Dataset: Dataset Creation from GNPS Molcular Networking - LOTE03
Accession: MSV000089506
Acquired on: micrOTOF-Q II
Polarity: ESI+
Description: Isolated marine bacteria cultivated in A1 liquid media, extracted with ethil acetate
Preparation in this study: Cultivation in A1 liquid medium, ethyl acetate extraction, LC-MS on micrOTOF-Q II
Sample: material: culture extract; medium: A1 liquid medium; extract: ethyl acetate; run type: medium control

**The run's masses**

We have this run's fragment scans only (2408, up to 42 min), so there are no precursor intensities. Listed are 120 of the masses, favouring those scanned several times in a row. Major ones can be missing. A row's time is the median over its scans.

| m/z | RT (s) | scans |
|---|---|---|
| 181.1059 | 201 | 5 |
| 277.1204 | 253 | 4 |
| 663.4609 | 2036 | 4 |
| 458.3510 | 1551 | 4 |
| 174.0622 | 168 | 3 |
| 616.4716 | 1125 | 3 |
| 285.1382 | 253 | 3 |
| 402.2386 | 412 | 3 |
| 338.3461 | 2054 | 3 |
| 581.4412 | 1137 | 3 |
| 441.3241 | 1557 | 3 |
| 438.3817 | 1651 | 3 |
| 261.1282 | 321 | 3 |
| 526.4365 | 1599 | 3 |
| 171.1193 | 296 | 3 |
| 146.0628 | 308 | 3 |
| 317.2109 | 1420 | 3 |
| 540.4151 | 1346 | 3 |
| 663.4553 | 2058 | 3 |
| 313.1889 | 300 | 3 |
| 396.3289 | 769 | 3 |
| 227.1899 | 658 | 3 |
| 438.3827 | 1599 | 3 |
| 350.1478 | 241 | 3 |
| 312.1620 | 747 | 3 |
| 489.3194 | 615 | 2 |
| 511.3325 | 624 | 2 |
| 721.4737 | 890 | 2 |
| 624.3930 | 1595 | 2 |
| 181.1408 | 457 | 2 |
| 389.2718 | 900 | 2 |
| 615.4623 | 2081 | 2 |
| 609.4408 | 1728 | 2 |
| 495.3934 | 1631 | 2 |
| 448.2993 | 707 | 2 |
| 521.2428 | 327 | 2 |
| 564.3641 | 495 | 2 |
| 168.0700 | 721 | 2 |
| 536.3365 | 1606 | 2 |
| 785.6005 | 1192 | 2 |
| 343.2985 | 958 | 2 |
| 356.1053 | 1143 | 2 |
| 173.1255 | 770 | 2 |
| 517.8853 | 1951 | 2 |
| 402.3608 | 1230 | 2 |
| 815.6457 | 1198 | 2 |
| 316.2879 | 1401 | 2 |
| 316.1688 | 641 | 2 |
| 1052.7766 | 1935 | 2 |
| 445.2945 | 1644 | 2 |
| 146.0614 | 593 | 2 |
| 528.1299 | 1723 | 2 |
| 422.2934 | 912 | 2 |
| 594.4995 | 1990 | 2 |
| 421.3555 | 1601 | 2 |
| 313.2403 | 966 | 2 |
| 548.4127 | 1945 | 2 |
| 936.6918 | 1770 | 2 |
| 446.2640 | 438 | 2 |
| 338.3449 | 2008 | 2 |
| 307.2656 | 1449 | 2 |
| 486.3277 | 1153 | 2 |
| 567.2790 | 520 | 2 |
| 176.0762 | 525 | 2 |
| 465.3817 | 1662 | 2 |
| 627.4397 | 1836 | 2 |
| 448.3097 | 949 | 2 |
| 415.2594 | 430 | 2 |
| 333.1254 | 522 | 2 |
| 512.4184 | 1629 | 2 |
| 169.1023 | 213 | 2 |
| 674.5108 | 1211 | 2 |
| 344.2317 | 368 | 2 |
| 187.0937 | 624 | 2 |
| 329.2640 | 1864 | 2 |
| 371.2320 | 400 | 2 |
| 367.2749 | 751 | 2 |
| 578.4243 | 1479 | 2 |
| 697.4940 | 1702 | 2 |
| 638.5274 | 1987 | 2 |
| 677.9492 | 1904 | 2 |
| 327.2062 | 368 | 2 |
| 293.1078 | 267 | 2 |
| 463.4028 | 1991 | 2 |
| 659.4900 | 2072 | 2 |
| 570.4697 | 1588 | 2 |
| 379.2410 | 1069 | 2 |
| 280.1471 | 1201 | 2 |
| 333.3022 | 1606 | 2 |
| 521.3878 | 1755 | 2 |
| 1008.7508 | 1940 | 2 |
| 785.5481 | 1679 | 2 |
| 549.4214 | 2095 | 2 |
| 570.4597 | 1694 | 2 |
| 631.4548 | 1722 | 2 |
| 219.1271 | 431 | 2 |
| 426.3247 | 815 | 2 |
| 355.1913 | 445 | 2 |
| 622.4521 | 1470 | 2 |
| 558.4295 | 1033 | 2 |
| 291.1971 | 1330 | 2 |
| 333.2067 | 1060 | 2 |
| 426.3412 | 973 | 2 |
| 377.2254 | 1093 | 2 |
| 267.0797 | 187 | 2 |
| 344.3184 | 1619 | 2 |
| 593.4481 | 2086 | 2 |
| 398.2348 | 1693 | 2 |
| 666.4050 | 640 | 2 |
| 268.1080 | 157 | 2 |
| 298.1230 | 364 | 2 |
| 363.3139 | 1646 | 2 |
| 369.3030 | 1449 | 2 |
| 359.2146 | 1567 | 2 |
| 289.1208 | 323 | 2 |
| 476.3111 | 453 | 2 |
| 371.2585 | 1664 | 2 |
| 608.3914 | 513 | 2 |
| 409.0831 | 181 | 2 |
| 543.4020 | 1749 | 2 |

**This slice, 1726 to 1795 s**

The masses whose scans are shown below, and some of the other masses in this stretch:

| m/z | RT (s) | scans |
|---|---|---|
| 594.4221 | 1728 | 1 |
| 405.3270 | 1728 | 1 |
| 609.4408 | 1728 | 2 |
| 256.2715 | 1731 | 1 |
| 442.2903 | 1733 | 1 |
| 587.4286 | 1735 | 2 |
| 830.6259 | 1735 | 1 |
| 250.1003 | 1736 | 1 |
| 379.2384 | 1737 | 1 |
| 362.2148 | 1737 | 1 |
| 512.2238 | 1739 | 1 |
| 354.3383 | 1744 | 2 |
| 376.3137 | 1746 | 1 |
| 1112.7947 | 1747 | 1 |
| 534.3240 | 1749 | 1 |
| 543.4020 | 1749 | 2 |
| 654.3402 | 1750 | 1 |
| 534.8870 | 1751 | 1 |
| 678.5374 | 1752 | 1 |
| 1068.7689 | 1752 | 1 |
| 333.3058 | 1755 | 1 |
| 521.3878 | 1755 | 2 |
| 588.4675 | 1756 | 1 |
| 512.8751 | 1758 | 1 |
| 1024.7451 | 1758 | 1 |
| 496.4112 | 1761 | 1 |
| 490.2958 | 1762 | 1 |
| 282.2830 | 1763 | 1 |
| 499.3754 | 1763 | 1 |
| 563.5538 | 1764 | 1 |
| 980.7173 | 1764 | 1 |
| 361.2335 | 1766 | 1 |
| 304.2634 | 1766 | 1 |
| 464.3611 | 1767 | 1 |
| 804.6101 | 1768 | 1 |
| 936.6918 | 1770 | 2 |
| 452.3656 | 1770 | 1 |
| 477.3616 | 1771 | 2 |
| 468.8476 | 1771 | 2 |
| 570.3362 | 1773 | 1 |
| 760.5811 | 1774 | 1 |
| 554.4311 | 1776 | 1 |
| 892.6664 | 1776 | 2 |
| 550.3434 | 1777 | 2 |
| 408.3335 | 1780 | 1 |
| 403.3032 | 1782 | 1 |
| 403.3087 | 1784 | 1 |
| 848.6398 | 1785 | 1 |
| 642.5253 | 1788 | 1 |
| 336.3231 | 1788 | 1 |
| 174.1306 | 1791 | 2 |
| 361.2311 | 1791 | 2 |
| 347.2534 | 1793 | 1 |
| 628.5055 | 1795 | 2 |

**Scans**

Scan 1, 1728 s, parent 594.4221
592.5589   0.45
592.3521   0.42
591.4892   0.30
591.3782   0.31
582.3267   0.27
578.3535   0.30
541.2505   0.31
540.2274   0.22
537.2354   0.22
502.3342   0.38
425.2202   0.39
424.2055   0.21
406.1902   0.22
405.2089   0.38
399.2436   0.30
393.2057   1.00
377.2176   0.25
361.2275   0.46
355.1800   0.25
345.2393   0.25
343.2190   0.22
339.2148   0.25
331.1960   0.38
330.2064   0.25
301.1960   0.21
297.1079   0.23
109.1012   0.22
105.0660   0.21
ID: Low-mass fragments fit 109.1012 C8H13+. No confident formula. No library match.

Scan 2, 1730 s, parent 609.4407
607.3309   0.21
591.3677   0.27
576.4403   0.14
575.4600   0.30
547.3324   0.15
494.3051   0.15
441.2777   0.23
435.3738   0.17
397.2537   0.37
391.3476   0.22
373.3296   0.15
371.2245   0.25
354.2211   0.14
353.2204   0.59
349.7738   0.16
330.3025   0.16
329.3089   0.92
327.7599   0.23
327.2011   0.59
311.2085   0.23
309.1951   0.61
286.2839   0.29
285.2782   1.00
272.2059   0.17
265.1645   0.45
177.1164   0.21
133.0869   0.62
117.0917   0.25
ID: Low-mass fragments fit 133.0869 C6H13O3+, 117.0917 C6H13O2+. Possible markers: 133.0869 (polyethylene glycol unit). No confident formula. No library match.

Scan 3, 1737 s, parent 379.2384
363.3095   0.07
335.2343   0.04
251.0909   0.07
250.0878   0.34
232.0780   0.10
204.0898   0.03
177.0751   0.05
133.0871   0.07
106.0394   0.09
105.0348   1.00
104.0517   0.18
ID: No confident formula. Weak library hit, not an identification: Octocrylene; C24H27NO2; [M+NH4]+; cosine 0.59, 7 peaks.

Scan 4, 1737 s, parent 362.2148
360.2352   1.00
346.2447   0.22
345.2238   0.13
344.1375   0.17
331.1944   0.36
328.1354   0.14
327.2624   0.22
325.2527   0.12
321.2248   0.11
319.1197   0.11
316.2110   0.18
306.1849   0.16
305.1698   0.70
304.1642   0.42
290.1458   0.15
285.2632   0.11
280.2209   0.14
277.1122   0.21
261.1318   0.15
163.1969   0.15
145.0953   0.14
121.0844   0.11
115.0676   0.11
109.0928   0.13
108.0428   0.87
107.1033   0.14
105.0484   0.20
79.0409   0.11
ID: Ion formula probably C24H28NO2+.

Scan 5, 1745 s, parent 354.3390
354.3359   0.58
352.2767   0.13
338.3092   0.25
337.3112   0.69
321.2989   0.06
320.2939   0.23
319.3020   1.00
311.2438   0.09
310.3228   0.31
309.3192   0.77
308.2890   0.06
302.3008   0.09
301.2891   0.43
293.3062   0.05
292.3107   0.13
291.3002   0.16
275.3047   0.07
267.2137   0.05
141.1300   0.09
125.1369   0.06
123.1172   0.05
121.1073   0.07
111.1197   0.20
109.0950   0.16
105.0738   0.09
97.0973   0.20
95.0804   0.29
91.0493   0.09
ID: Ion formula C22H44NO2+; adduct and structure open. (p = 0.95).
Peak assignments:
  123.1172: C9H15+
  301.2891: C22H37+ (2 H2O + NH3 lost)
  319.3020: C22H39O+ (H2O + NH3 lost)
  320.2939: C21H38NO+
  337.3112: C22H41O2+ (NH3 lost)
  354.3359: C22H44NO2+ precursor

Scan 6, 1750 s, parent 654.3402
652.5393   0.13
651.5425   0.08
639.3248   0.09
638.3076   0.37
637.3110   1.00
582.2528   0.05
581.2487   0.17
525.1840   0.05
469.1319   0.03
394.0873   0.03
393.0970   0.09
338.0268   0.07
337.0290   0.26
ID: Ion formula probably C33H54NO8P2+. The call may need more than this one scan. (p = 0.57).
Structure candidates for C33H50O8P2 [M+NH4]+, most likely first:
  CC(C)(C)c1ccc(OP2(=O)OCC3(CO2)COP(=O)(Oc2ccc(C(C)(C)C)cc2C(C)(C)C)OC3)c(C(C)(C)C)c1 (0.30)
  something else (0.70)
Peak assignments:
  525.1840: C25H35O8P2+
  637.3110: C33H51O8P2+ (NH3 lost)

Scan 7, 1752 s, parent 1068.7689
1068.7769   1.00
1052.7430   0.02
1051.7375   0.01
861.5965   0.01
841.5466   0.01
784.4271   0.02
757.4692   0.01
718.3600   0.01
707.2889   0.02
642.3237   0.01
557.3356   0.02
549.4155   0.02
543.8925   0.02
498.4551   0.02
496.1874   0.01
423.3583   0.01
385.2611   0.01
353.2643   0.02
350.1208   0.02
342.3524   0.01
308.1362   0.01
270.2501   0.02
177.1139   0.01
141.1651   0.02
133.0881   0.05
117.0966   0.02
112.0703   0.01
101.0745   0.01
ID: Precursor loses NH3 to 1051.7375. Low-mass fragments fit 141.1651 C10H21+. No confident formula. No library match.

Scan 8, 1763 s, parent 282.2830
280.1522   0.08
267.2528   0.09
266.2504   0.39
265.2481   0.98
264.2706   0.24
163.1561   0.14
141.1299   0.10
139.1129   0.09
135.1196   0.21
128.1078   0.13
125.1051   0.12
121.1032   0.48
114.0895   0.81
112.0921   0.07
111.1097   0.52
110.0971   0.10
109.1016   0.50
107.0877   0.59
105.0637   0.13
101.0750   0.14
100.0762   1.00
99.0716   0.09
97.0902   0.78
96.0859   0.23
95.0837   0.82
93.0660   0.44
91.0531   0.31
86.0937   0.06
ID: Ion formula C18H36NO+; adduct and structure open. Possibly formed in the source.

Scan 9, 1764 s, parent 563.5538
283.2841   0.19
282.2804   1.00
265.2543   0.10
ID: Ion formula C36H71N2O2+; adduct and structure open. (p = 1.00).
Peak assignments:
  265.2543: C18H33O+
  282.2804: C18H36NO+

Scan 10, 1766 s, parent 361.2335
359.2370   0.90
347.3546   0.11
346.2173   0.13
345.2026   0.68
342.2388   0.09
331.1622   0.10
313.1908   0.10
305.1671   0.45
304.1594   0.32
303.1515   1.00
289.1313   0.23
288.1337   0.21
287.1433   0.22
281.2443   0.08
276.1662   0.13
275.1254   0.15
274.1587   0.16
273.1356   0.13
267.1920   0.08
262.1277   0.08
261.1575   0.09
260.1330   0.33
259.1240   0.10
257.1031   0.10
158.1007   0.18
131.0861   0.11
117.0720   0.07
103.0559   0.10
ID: Precursor loses C4H8 to 305.1671. Low-mass fragments fit 131.0861 C10H11+. No confident formula. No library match.

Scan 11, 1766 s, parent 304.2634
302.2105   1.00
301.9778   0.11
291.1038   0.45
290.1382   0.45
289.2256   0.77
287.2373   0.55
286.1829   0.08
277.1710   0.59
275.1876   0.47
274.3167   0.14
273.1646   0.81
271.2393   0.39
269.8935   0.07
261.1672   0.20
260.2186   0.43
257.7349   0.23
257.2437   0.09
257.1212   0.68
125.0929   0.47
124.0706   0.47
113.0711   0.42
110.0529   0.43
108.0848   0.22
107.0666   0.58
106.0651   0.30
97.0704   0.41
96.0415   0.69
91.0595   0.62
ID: Low-mass fragments fit 106.0651 C7H8N+. No confident formula. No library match.

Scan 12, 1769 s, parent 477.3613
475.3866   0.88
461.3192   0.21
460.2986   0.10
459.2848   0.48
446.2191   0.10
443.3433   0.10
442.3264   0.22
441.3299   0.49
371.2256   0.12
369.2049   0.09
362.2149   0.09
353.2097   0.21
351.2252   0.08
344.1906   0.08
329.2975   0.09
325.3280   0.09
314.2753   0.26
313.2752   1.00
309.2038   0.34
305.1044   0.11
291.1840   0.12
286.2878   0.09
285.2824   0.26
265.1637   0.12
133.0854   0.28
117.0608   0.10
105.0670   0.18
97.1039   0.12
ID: Ion formula probably C29H49O5+. Some main peaks are unassigned, so the spectrum may be mixed.

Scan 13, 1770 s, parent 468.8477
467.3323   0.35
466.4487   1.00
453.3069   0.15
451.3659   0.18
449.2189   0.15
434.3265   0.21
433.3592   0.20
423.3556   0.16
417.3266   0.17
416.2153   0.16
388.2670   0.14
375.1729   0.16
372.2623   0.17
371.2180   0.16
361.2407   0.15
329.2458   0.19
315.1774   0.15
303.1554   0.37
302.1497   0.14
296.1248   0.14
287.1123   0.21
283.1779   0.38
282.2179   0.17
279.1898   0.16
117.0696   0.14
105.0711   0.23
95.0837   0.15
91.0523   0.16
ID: Low-mass fragments fit 117.0696 C9H9+, 105.0711 C8H9+. No confident formula. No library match.

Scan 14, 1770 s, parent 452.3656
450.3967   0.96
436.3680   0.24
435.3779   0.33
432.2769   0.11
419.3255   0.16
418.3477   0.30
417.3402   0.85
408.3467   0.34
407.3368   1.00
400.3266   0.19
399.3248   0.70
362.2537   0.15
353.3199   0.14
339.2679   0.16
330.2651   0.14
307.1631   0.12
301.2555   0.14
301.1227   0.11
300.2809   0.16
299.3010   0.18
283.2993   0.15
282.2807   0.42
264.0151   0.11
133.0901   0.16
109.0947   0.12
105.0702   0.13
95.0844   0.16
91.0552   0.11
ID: Low-mass fragments fit 105.0702 C8H9+, 91.0552 C7H7+. No confident formula. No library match.

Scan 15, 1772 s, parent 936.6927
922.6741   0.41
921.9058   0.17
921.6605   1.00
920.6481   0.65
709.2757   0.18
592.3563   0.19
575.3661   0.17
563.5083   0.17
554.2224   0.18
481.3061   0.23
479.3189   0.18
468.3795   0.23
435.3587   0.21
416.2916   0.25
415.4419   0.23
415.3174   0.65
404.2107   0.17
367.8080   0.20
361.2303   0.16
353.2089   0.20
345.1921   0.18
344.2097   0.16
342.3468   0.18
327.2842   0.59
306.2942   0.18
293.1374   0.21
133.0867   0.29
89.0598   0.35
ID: Low-mass fragments fit 133.0867 C6H13O3+, 89.0598 C4H9O2+. Possible markers: 133.0867 (polyethylene glycol unit), 89.0598 (polyethylene glycol unit). No confident formula. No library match.

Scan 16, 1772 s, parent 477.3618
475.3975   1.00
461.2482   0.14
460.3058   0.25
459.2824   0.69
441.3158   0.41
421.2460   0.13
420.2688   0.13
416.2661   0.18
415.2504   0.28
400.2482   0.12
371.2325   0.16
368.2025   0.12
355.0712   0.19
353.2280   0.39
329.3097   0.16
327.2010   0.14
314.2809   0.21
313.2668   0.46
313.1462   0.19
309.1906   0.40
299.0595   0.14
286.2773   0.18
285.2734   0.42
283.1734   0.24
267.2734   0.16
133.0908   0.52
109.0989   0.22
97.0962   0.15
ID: Ion formula probably C29H49O5+. A better scan would help confirm this. Some main peaks are unassigned, so the spectrum may be mixed.

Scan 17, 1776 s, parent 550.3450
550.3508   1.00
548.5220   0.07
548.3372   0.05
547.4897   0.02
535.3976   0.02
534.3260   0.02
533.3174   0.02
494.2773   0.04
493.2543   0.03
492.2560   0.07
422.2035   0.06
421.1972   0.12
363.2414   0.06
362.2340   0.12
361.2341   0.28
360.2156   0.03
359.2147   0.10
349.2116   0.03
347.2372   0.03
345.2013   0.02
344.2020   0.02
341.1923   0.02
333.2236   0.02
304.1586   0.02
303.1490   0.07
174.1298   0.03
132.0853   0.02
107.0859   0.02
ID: Precursor loses C4H8 to 494.2773. Low-mass fragments fit 107.0859 C8H11+. No confident formula. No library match.

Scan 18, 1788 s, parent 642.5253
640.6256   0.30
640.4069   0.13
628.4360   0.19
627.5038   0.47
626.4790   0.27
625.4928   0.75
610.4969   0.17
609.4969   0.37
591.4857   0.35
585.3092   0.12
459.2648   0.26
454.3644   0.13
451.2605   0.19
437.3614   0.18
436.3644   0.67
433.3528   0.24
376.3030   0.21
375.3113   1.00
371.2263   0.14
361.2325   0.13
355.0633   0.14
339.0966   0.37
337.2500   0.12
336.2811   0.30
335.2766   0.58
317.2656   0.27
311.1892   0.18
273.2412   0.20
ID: Precursor loses NH3 to 625.4928, CH4O to 610.4969. No confident formula. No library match.

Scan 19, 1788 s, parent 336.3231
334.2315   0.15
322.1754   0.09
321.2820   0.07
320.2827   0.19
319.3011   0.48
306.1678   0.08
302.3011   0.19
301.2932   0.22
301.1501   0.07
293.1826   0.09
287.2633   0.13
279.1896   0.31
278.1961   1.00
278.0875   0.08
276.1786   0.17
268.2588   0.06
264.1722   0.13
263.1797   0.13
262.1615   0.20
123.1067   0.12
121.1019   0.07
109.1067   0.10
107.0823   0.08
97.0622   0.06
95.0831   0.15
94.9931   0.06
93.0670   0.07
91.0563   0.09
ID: Low-mass fragments fit 121.1019 C9H13+. No confident formula. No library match.

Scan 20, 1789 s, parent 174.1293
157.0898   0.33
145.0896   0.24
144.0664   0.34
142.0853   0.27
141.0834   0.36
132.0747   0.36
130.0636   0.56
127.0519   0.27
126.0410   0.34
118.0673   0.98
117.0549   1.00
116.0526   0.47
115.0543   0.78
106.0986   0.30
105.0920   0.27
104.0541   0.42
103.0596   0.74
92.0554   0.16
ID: C12H16N+; most likely C12H15N as [M+H]+. No structure assigned. Some main peaks are unassigned, so the spectrum may be mixed.

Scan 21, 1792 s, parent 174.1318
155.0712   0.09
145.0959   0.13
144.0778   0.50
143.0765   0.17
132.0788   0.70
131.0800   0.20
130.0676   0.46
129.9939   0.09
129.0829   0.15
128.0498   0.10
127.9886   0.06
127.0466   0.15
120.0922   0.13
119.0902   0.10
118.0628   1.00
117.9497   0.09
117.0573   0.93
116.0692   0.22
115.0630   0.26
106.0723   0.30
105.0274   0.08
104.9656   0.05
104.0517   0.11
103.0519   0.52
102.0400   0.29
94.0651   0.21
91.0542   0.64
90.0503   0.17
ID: No confident formula. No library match.

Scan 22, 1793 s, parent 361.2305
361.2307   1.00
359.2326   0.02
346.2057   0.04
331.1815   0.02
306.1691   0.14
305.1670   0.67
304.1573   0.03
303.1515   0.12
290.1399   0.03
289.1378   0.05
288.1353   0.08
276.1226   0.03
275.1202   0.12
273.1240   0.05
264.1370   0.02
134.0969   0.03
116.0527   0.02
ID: C24H29N2O+; most likely C24H28N2O as [M+H]+. No structure assigned. (p = 0.80).
Peak assignments:
  275.1202: C18H15N2O+ (C6H14 lost)
  303.1515: C20H19N2O+ (C4H10 lost)
  305.1670: C20H21N2O+ (C4H8 lost)
  361.2307: C24H29N2O+ precursor

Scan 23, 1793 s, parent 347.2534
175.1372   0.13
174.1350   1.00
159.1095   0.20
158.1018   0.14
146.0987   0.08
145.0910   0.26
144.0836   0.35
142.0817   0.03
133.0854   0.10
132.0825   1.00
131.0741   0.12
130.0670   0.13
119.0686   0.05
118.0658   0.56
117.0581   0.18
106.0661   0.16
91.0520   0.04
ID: Low-mass fragments fit 118.0658 C8H8N+, 106.0661 C7H8N+. No confident formula. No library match.

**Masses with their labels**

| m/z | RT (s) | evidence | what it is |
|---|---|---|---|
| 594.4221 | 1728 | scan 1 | unknown |
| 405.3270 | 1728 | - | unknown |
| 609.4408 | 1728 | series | likely a PEG-type polymer or detergent, in a series 44.026 Da apart in neutral mass |
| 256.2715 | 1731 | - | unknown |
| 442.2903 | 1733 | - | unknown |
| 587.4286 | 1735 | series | likely a PEG-type polymer or detergent, in a series 44.026 Da apart in neutral mass |
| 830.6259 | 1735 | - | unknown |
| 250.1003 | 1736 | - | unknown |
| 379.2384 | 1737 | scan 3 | unknown |
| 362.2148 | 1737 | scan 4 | tentatively C24H28NO2+ |
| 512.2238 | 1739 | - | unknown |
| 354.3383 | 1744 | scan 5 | C22H44NO2+ |
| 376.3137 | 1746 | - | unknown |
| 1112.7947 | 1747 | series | likely a PEG-type polymer or detergent, in a series 44.026 Da apart in neutral mass |
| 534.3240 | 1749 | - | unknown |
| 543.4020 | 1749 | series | likely a PEG-type polymer or detergent, in a series 44.026 Da apart in neutral mass |
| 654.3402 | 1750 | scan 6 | tentatively C33H54NO8P2+ |
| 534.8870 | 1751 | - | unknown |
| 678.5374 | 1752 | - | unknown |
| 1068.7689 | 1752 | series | likely a PEG-type polymer or detergent, in a series 44.026 Da apart in neutral mass |
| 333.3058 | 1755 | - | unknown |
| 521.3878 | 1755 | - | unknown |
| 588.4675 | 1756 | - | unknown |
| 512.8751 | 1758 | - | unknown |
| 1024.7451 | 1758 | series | likely a PEG-type polymer or detergent, in a series 44.026 Da apart in neutral mass |
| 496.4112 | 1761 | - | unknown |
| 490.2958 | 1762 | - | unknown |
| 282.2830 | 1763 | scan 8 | probably C18H36NO+ |
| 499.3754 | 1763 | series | likely a PEG-type polymer or detergent, in a series 44.026 Da apart in neutral mass |
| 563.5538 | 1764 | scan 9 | C36H71N2O2+ |
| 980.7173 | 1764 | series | likely a PEG-type polymer or detergent, in a series 44.026 Da apart in neutral mass |
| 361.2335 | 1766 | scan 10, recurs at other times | unknown (perhaps background, or a peak's tail) |
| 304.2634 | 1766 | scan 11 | unknown |
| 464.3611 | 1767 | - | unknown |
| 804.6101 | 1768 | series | likely a PEG-type polymer or detergent, in a series 44.026 Da apart in neutral mass |
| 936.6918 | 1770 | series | likely a PEG-type polymer or detergent, in a series 44.026 Da apart in neutral mass |
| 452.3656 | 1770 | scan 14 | unknown |
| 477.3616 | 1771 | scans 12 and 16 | tentatively C29H49O5+ (the spectrum may be mixed) |
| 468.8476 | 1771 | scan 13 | unknown |
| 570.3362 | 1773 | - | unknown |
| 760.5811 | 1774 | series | likely a PEG-type polymer or detergent, in a series 44.026 Da apart in neutral mass |
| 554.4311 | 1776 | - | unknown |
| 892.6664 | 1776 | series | likely a PEG-type polymer or detergent, in a series 44.026 Da apart in neutral mass |
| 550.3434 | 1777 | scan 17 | unknown |
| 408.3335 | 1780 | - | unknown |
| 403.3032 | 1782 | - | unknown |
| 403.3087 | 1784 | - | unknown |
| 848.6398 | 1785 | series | likely a PEG-type polymer or detergent, in a series 44.026 Da apart in neutral mass |
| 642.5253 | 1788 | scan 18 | unknown |
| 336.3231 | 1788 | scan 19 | unknown |
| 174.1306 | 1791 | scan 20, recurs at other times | probably C12H15N [M+H]+ (the spectrum may be mixed) (perhaps background, or a peak's tail) |
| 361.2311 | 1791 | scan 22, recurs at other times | probably C24H28N2O [M+H]+ (perhaps background, or a peak's tail) |
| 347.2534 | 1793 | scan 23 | unknown |
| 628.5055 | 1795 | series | likely a PEG-type polymer or detergent, in a series 44.026 Da apart in neutral mass |